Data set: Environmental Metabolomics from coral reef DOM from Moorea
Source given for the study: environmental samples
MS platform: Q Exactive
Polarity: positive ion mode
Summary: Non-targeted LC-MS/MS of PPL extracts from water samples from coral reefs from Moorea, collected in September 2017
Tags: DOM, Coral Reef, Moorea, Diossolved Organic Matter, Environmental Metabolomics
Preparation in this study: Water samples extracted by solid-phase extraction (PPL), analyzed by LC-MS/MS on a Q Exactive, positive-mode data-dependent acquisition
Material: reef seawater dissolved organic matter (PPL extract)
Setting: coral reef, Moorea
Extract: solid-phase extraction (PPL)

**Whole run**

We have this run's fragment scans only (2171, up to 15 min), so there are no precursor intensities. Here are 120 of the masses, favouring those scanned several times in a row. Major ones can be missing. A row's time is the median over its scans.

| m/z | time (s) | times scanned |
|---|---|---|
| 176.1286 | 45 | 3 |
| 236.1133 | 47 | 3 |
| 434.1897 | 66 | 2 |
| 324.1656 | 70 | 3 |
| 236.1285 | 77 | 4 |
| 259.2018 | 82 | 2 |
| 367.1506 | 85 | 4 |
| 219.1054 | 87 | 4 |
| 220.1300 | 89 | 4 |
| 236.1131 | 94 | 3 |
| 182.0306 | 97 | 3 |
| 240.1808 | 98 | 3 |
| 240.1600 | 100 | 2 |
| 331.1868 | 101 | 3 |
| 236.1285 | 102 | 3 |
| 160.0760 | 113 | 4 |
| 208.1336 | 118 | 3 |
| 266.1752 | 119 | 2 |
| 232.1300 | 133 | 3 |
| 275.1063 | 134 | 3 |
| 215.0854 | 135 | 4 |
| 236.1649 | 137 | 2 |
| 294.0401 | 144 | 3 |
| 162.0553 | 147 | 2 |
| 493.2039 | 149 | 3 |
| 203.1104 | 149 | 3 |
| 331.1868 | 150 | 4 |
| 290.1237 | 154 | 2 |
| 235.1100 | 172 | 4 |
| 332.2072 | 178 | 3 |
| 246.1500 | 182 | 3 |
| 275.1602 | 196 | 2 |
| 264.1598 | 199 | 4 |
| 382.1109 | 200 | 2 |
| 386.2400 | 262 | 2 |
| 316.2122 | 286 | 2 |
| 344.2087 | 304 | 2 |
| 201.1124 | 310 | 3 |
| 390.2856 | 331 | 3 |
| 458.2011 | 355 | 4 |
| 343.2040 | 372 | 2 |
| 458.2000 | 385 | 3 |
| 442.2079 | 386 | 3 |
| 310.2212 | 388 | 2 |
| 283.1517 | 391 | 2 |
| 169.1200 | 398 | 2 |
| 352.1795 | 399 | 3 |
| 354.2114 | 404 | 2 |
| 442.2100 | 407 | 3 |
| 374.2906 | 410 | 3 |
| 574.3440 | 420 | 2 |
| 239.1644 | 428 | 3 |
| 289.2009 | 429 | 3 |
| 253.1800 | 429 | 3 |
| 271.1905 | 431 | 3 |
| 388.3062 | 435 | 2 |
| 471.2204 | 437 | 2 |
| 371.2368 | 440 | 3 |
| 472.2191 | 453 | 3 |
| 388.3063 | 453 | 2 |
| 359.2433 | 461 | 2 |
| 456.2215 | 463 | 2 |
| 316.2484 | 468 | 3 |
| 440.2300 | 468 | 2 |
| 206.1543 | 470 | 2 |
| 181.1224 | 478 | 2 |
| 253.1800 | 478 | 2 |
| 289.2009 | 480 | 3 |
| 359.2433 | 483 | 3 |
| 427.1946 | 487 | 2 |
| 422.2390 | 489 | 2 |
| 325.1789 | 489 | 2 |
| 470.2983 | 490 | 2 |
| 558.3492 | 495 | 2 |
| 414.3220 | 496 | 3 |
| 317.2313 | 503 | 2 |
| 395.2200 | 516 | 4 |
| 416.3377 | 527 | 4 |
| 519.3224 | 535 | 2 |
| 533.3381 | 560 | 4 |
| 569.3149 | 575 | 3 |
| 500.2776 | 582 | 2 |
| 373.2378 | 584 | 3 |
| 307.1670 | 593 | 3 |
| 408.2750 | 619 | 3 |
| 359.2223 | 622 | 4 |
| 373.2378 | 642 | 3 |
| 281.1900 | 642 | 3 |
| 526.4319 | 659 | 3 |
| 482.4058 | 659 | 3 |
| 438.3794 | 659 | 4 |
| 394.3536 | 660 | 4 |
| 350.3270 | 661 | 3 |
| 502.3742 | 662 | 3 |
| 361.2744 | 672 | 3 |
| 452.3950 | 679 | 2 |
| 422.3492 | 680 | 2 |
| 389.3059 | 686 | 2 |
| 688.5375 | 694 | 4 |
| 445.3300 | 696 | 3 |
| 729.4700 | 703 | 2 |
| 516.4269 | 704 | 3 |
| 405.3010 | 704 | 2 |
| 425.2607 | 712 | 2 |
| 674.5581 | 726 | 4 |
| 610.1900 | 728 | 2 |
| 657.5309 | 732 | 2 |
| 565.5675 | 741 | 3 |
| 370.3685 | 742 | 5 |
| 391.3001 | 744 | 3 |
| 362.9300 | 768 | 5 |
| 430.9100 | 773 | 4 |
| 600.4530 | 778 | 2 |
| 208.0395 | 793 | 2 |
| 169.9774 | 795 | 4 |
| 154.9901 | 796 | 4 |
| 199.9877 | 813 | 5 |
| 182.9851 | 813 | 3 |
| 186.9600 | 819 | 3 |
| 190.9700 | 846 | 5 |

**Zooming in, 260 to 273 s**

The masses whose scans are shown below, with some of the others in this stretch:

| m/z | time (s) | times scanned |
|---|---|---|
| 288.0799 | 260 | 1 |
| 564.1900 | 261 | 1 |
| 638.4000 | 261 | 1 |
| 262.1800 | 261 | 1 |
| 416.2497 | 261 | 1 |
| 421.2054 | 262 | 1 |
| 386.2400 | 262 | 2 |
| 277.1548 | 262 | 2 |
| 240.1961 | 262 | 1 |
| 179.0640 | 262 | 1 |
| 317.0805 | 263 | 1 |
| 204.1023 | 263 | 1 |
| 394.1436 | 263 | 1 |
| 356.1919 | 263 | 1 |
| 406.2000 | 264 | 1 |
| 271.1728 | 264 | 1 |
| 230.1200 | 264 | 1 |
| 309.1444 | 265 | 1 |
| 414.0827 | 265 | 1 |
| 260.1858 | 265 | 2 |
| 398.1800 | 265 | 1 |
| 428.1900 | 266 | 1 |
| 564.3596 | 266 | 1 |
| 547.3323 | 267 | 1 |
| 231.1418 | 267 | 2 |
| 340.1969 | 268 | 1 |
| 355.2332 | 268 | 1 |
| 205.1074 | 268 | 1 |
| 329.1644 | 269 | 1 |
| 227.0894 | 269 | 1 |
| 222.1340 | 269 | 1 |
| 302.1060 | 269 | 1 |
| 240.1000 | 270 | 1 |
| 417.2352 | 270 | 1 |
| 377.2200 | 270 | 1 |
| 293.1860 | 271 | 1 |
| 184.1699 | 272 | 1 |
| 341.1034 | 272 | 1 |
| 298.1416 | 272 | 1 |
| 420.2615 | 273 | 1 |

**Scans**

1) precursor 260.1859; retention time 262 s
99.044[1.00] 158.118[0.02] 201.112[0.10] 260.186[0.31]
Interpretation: Ion formula C13H26NO4+; adduct and structure open. Estimated probability 1.00.
Candidates for C13H26NO4 [M]+, with the chance of each: [4-carboxy-3-(3-methylbutanoyloxy)butyl]-trimethylazanium, CC(C)CC(=O)OC(CC[N+](C)(C)C)CC(=O)O (0.09); (4-carboxy-3-pentanoyloxybutyl)-trimethylazanium, CCCCC(=O)OC(CC[N+](C)(C)C)CC(=O)O (0.05); other (0.86)
Peak assignments: 99.044 C5H7O2+; 201.112 C10H17O4+; 260.186 C13H26NO4+ (precursor)

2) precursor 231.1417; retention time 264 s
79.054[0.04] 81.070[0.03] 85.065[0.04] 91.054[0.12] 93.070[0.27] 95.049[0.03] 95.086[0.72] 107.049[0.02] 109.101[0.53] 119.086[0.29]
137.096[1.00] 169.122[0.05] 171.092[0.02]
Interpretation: Best ion formula, uncertain: C12H23O2S+. Estimated probability 0.69.
Peak assignments: 79.054 C6H7+; 85.065 C5H9O+; 91.054 C7H7+; 93.070 C7H9+; 95.086 C7H11+; 109.101 C8H13+; 119.086 C9H11+; 137.096 C9H13O+; 169.122 C10H17O2+

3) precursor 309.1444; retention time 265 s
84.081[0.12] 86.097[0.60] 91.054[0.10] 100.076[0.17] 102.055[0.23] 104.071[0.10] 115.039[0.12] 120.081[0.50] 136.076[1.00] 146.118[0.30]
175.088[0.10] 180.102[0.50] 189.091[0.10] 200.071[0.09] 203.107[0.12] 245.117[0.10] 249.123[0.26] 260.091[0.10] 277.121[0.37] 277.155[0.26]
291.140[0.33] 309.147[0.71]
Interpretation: Losses from the precursor: C2H4O2 to 249.123, C5H7NO3 to 180.102. Tentative formulas, best first: C15H21N2O5+ 0.82. The first would be C15H20N2O5 as [M+H]+. Assuming C15H21N2O5+: assigned product ions: 260.091 C14H14NO4+, 249.123 C13H17N2O3+, 203.107 C13H15O2+, 200.071 C12H10NO2+, 189.091 C12H13O2+, 180.102 C10H14NO2+, 146.118 C7H16NO2+, 136.076 C8H10NO+, 120.081 C8H10N+, 115.039 C5H7O3+, 104.071 C4H10NO2+, 102.055 C4H8NO2+, 100.076 C5H10NO+, 91.054 C7H7+, 86.097 C5H12N+, 84.081 C5H10N+. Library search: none.

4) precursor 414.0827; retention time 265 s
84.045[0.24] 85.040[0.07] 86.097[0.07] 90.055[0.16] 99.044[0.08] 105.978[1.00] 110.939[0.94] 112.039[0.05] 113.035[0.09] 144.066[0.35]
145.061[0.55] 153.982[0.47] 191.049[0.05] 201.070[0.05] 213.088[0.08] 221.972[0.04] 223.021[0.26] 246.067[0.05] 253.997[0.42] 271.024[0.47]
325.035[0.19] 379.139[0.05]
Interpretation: Likely formula C13H23N3O6S3 ([M+H]+, ion C13H24N3O6S3+). Estimated probability 0.79.
Candidates for C13H23N3O6S3 [M+H]+, with the chance of each: COC(=O)CNC(=O)C(CSSSC)NC(=O)CCC(N)C(=O)OC (in silico) (0.14); other (0.86)
Peak assignments: 84.045 C4H6NO+; 85.040 C3H5N2O+; 86.097 C5H12N+; 90.055 C3H8NO2+; 99.044 C5H7O2+; 112.039 C5H6NO2+; 113.035 C4H5N2O2+; 144.066 C6H10NO3+; 145.061 C5H9N2O3+; 153.982 C2H4NO5S+; 191.049 C6H11N2O3S+; 201.070 C8H13N2O2S+; 213.088 C9H13N2O4+; 223.021 C6H11N2O3S2+; 253.997 C7H12NO3S3+; 271.024 C7H15N2O3S3+; 325.035 C10H17N2O4S3+

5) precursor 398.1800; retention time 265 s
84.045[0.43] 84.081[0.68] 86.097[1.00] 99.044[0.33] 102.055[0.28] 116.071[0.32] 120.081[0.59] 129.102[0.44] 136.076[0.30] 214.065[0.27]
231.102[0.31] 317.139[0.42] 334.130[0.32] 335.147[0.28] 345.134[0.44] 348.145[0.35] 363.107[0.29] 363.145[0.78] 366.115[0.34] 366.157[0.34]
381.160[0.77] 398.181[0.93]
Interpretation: Best ion formula, uncertain: C19H28NO8+. This scan alone may not settle the call. Estimated probability 0.52.
Peak assignments: 99.044 C5H7O2+; 231.102 C14H15O3+; 317.139 C18H21O5+; 345.134 C19H21O6+; 348.145 C18H22NO6+; 363.145 C19H23O7+; 398.181 C19H28NO8+ (precursor)

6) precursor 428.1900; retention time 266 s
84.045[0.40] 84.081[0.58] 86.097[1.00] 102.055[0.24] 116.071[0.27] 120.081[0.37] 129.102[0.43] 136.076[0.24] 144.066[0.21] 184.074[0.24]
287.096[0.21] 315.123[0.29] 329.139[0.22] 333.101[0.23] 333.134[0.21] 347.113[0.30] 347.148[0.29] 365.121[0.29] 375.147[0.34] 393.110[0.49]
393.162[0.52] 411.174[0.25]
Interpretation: Fragments with one fitting formula: 144.066 C6H10NO3+, 136.076 C8H10NO+, 129.102 C6H13N2O+, 120.081 C8H10N+, 116.071 C5H10NO2+, 102.055 C4H8NO2+, 86.097 C5H12N+, 84.081 C5H10N+, 84.045 C4H6NO+. Often a marker: 136.076 (tyrosine immonium), 120.081 (phenylalanine immonium), 84.081 (lysine or pipecolate immonium); isomers are possible. No confident formula. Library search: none.

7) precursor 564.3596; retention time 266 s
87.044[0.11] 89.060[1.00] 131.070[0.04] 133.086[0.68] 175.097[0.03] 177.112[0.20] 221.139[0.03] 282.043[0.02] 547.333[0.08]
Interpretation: Level 2: dodecaethylene glycol | C24H50O13 | [M+NH4]+ | OCCOCCOCCOCCOCCOCCOCCOCCOCCOCCOCCOCCO.
Peak assignments: 87.044 C4H7O2+; 89.060 C4H9O2+ (piece *CCOCCO); 131.070 C6H11O3+; 133.086 C6H13O3+ (piece *CCOCCOCCO); 175.097 C8H15O4+; 177.112 C8H17O4+ (piece *CCOCCOCCOCCO); 221.139 C10H21O5+ (piece *CCOCCOCCOCCOCCO); 547.333 C24H51O13+

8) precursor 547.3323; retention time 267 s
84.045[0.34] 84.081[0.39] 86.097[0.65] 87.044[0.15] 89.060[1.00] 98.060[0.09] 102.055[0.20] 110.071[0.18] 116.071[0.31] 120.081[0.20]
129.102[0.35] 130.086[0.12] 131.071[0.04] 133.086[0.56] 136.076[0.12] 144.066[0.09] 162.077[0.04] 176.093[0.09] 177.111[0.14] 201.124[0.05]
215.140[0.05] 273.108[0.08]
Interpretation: Elutes with scan 7, and together they fit one molecule, C24H50O13, as [M+NH4]+ there and [M+H]+ here. Going by this scan only: Fragments with one fitting formula: 144.066 C6H10NO3+, 136.076 C8H10NO+, 133.086 C6H13O3+, 130.086 C6H12NO2+, 129.102 C6H13N2O+, 120.081 C8H10N+, 116.071 C5H10NO2+, 110.071 C5H8N3+, 102.055 C4H8NO2+, 98.060 C5H8NO+, 89.060 C4H9O2+, 87.044 C4H7O2+, 86.097 C5H12N+, 84.081 C5H10N+, 84.045 C4H6NO+. Often a marker: 133.086 (polyethylene glycol unit), 120.081 (phenylalanine immonium), 110.071 (histidine immonium); isomers are possible. No confident formula. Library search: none.

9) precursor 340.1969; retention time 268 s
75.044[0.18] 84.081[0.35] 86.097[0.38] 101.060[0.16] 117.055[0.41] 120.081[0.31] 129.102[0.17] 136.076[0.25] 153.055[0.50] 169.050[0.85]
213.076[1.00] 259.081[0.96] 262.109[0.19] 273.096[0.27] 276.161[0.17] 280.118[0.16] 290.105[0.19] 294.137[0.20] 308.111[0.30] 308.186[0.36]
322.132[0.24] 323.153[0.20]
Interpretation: Best ion formula, uncertain: C14H30NO8+. This scan alone may not settle the call.

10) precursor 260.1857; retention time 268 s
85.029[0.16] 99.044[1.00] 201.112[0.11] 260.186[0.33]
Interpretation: Ion formula C13H26NO4+; adduct and structure open. Estimated probability 1.00.
Candidates for C13H26NO4 [M]+, with the chance of each: [4-carboxy-3-(3-methylbutanoyloxy)butyl]-trimethylazanium, CC(C)CC(=O)OC(CC[N+](C)(C)C)CC(=O)O (0.09); (4-carboxy-3-pentanoyloxybutyl)-trimethylazanium, CCCCC(=O)OC(CC[N+](C)(C)C)CC(=O)O (0.05); other (0.86)
Peak assignments: 85.029 C4H5O2+; 99.044 C5H7O2+; 201.112 C10H17O4+; 260.186 C13H26NO4+ (precursor)

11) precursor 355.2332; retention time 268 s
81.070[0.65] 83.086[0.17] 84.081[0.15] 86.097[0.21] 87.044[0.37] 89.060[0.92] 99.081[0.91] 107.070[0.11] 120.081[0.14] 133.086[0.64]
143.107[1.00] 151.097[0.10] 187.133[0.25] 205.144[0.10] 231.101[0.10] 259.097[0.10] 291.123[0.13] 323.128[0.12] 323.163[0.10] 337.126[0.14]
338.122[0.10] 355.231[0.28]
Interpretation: Fragments with one fitting formula: 151.097 C6H15O4+, 143.107 C8H15O2+, 133.086 C6H13O3+, 120.081 C8H10N+, 107.070 C4H11O3+, 99.081 C6H11O+, 89.060 C4H9O2+, 87.044 C4H7O2+, 86.097 C5H12N+, 84.081 C5H10N+, 83.086 C6H11+, 81.070 C6H9+. Often a marker: 133.086 (polyethylene glycol unit), 89.060 (polyethylene glycol unit), 86.097 (leucine or isoleucine immonium); isomers are possible. No confident formula. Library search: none.

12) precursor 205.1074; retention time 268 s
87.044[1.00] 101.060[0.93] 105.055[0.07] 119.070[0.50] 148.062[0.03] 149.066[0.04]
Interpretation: Likely formula C9H16O5 ([M+H]+, ion C9H17O5+). Estimated probability 0.99.
Peak assignments: 87.044 C4H7O2+; 101.060 C5H9O2+; 105.055 C4H9O3+; 119.070 C5H11O3+

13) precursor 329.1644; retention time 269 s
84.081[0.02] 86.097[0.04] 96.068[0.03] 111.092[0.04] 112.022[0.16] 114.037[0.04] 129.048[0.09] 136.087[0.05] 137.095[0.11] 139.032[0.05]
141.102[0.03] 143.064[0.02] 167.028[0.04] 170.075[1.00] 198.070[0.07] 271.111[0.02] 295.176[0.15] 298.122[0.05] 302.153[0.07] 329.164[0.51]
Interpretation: Likely formula C14H24N4O3S ([M+H]+, ion C14H25N4O3S+). Estimated probability 0.72.
Peak assignments: 112.022 C5H6NS+; 129.048 C5H9N2S+; 136.087 C7H10N3+; 137.095 C7H11N3+•; 139.032 C6H7N2S+; 167.028 C7H7N2OS+; 170.075 C7H12N3S+; 198.070 C8H12N3OS+; 295.176 C14H23N4O3+; 298.122 C13H20N3O3S+; 302.153 C13H24N3O3S+; 329.164 C14H25N4O3S+ (precursor)

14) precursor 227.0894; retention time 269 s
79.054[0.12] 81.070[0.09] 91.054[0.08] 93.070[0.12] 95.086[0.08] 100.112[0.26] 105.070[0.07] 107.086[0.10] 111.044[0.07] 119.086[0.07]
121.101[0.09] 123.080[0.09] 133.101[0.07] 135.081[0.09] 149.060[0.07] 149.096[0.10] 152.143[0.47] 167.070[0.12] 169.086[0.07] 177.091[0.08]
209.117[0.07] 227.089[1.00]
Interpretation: Elutes with scan 12, and together they fit one molecule, C9H16O5, as [M+H]+ there and [M+Na]+ here. So this ion is probably C9H16NaO5+.
Peak assignments: 79.054 C6H7+; 81.070 C6H9+; 91.054 C7H7+; 93.070 C7H9+; 95.086 C7H11+; 105.070 C8H9+; 107.086 C8H11+; 111.044 C6H7O2+; 119.086 C9H11+; 123.080 C8H11O+; 135.081 C9H11O+; 149.060 C9H9O2+; 167.070 C9H11O3+; 169.086 C9H13O3+; 227.089 C9H16NaO5+ (precursor)

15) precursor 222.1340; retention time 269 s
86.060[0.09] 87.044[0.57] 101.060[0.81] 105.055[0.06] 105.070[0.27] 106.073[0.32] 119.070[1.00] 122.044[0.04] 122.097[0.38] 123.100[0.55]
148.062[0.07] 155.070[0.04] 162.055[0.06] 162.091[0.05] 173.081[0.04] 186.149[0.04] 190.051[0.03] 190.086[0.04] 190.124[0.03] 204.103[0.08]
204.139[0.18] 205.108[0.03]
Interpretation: Comes out with scan 12, and together they fit one molecule, C9H16O5, as [M+H]+ there and [M+NH4]+ here. So this ion is probably C9H20NO5+.
Peak assignments: 86.060 C4H8NO+; 87.044 C4H7O2+; 101.060 C5H9O2+; 105.055 C4H9O3+; 105.070 C8H9+; 119.070 C5H11O3+; 122.097 C8H12N+; 173.081 C8H13O4+

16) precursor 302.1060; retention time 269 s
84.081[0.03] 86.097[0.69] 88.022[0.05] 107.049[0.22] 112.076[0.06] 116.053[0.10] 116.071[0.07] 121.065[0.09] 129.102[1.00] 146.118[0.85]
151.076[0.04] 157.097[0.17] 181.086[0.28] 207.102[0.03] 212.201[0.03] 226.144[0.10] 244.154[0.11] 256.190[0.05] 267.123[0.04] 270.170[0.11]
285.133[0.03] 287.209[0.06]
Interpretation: Fragments with one fitting formula: 146.118 C7H16NO2+, 121.065 C8H9O+, 116.071 C5H10NO2+, 112.076 C6H10NO+, 107.049 C7H7O+, 86.097 C5H12N+. Often a marker: 86.097 (leucine or isoleucine immonium); isomers are possible. No confident formula. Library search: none.

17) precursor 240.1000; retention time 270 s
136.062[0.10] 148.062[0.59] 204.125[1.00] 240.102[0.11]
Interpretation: Best ion formula, uncertain: C10H15ClN5+. Estimated probability 0.69.
Peak assignments: 136.062 C5H6N5+; 148.062 C6H6N5+; 204.125 C10H14N5+; 240.102 C10H15ClN5+ (precursor)

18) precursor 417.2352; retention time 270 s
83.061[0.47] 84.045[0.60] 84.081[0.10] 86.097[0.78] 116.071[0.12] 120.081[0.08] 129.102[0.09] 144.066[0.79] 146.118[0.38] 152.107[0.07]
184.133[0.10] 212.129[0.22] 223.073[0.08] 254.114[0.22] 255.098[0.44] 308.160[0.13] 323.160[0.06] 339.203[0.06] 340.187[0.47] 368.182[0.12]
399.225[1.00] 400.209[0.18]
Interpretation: Likely formula C18H32N4O7 ([M+H]+, ion C18H33N4O7+). Estimated probability 0.77.
Peak assignments: 83.061 C4H7N2+; 84.045 C4H6NO+; 84.081 C5H10N+; 86.097 C5H12N+; 116.071 C5H10NO2+; 120.081 C8H10N+; 129.102 C6H13N2O+; 144.066 C6H10NO3+; 146.118 C7H16NO2+; 152.107 C9H14NO+; 184.133 C10H18NO2+; 212.129 C11H18NO3+; 254.114 C11H16N3O4+; 255.098 C11H15N2O5+; 308.160 C15H22N3O4+; 323.160 C16H23N2O5+; 339.203 C16H27N4O4+; 340.187 C16H26N3O5+; 368.182 C17H26N3O6+; 399.225 C18H31N4O6+; 400.209 C18H30N3O7+

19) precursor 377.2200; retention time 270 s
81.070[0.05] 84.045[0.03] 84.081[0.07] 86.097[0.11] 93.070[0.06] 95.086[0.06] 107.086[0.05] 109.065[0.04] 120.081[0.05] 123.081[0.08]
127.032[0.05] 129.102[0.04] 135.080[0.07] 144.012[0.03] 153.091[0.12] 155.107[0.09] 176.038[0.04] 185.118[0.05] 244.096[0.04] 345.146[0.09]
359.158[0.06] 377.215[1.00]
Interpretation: Fragments with one fitting formula: 155.107 C9H15O2+, 135.080 C9H11O+, 129.102 C6H13N2O+, 123.081 C8H11O+, 120.081 C8H10N+, 109.065 C7H9O+, 107.086 C8H11+, 95.086 C7H11+, 93.070 C7H9+, 86.097 C5H12N+, 84.081 C5H10N+, 84.045 C4H6NO+, 81.070 C6H9+. Often a marker: 120.081 (phenylalanine immonium), 86.097 (leucine or isoleucine immonium), 84.081 (lysine or pipecolate immonium); isomers are possible. Tentative formulas, best first: C17H34N2O5P+ 0.11. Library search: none.

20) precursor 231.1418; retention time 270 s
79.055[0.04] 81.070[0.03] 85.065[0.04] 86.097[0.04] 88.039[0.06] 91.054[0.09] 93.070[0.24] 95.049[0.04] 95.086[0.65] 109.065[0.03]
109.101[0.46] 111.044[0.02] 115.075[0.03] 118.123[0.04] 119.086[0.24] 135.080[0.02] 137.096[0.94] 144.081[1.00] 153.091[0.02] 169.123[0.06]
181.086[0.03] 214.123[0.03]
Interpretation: Best ion formula, uncertain: C12H23O2S+. Estimated probability 0.69.
Peak assignments: 79.055 C6H7+; 85.065 C5H9O+; 91.054 C7H7+; 93.070 C7H9+; 95.086 C7H11+; 109.101 C8H13+; 119.086 C9H11+; 137.096 C9H13O+; 169.123 C10H17O2+

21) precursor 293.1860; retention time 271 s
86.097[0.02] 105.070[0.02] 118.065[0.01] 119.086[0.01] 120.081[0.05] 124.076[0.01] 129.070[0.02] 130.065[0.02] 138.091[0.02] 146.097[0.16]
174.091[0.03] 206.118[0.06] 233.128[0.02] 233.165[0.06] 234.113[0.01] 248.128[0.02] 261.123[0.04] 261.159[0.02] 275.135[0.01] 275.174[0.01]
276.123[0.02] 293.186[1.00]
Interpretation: Best ion formula, uncertain: C16H25N2O3+. Estimated probability 0.72.
Peak assignments: 86.097 C5H12N+; 105.070 C8H9+; 118.065 C8H8N+; 119.086 C9H11+; 120.081 C8H10N+; 124.076 C7H10NO+; 129.070 C10H9+; 130.065 C9H8N+; 138.091 C8H12NO+; 146.097 C10H12N+; 174.091 C11H12NO+; 206.118 C12H16NO2+; 233.165 C14H21N2O+; 234.113 C13H16NO3+; 248.128 C14H18NO3+; 261.159 C15H21N2O2+; 293.186 C16H25N2O3+ (precursor)

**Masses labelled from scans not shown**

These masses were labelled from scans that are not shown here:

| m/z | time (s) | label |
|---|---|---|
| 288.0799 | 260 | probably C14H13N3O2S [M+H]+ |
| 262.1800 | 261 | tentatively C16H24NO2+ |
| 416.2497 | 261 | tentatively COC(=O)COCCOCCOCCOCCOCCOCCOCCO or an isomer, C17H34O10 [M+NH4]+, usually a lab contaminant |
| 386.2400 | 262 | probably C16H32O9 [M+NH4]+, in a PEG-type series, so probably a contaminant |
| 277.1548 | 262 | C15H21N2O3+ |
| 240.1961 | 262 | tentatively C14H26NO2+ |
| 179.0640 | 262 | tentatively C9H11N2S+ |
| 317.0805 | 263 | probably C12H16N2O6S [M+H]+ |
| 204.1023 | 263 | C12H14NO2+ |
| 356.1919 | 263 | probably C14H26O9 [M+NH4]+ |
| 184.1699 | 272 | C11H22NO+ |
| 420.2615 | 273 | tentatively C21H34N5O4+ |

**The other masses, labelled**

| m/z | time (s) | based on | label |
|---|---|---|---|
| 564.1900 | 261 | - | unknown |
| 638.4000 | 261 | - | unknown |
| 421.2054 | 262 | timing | probably [M+Na]+ of the molecule that gives 416.2497 (tentatively COC(=O)COCCOCCOCCOCCOCCOCCOCCO or an isomer), usually a lab contaminant |
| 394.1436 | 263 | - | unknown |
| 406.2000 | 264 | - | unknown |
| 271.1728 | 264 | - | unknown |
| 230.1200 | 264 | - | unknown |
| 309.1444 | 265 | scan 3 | unknown |
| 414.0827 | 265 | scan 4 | probably C13H23N3O6S3 [M+H]+ |
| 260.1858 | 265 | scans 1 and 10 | C13H26NO4+ |
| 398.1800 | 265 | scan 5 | tentatively C19H28NO8+ |
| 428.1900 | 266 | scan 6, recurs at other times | unknown (perhaps background, or a peak's tail) |
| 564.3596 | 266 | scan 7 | putatively dodecaethylene glycol, C24H50O13 [M+NH4]+, usually a lab contaminant |
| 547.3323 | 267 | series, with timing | probably [M+H]+ of the molecule that gives 564.3596 (putatively dodecaethylene glycol), usually a lab contaminant |
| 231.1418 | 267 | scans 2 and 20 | tentatively C12H23O2S+ |
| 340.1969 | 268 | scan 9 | tentatively C14H30NO8+ |
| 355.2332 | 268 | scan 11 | unknown |
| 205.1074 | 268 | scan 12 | probably C9H16O5 [M+H]+ |
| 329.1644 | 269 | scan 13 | probably C14H24N4O3S [M+H]+ |
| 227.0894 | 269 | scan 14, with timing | probably [M+Na]+ of the molecule that gives 205.1074 (C9H16O5) |
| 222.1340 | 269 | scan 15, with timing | probably [M+NH4]+ of the molecule that gives 205.1074 (C9H16O5) |
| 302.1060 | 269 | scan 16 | unknown |
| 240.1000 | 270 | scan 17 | tentatively C10H15ClN5+ |
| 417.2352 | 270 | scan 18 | probably C18H32N4O7 [M+H]+ |
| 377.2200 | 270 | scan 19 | unknown |
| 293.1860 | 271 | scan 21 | tentatively C16H25N2O3+ |
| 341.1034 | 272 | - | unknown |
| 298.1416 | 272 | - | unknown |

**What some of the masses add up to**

- At 261 s, 2 masses probably come from one molecule, tentatively COC(=O)COCCOCCOCCOCCOCCOCCOCCO or an isomer (C17H34O10), usually a lab contaminant: 416.2497 [M+NH4]+ and 421.2054 [M+Na]+.
- At 266 s, 2 masses probably come from one molecule, putatively dodecaethylene glycol (C24H50O13), usually a lab contaminant: 564.3596 [M+NH4]+ and 547.3323 [M+H]+.
- At 268 s, 3 masses probably come from one molecule, C9H16O5: 205.1074 [M+H]+, 227.0894 [M+Na]+ and 222.1340 [M+NH4]+.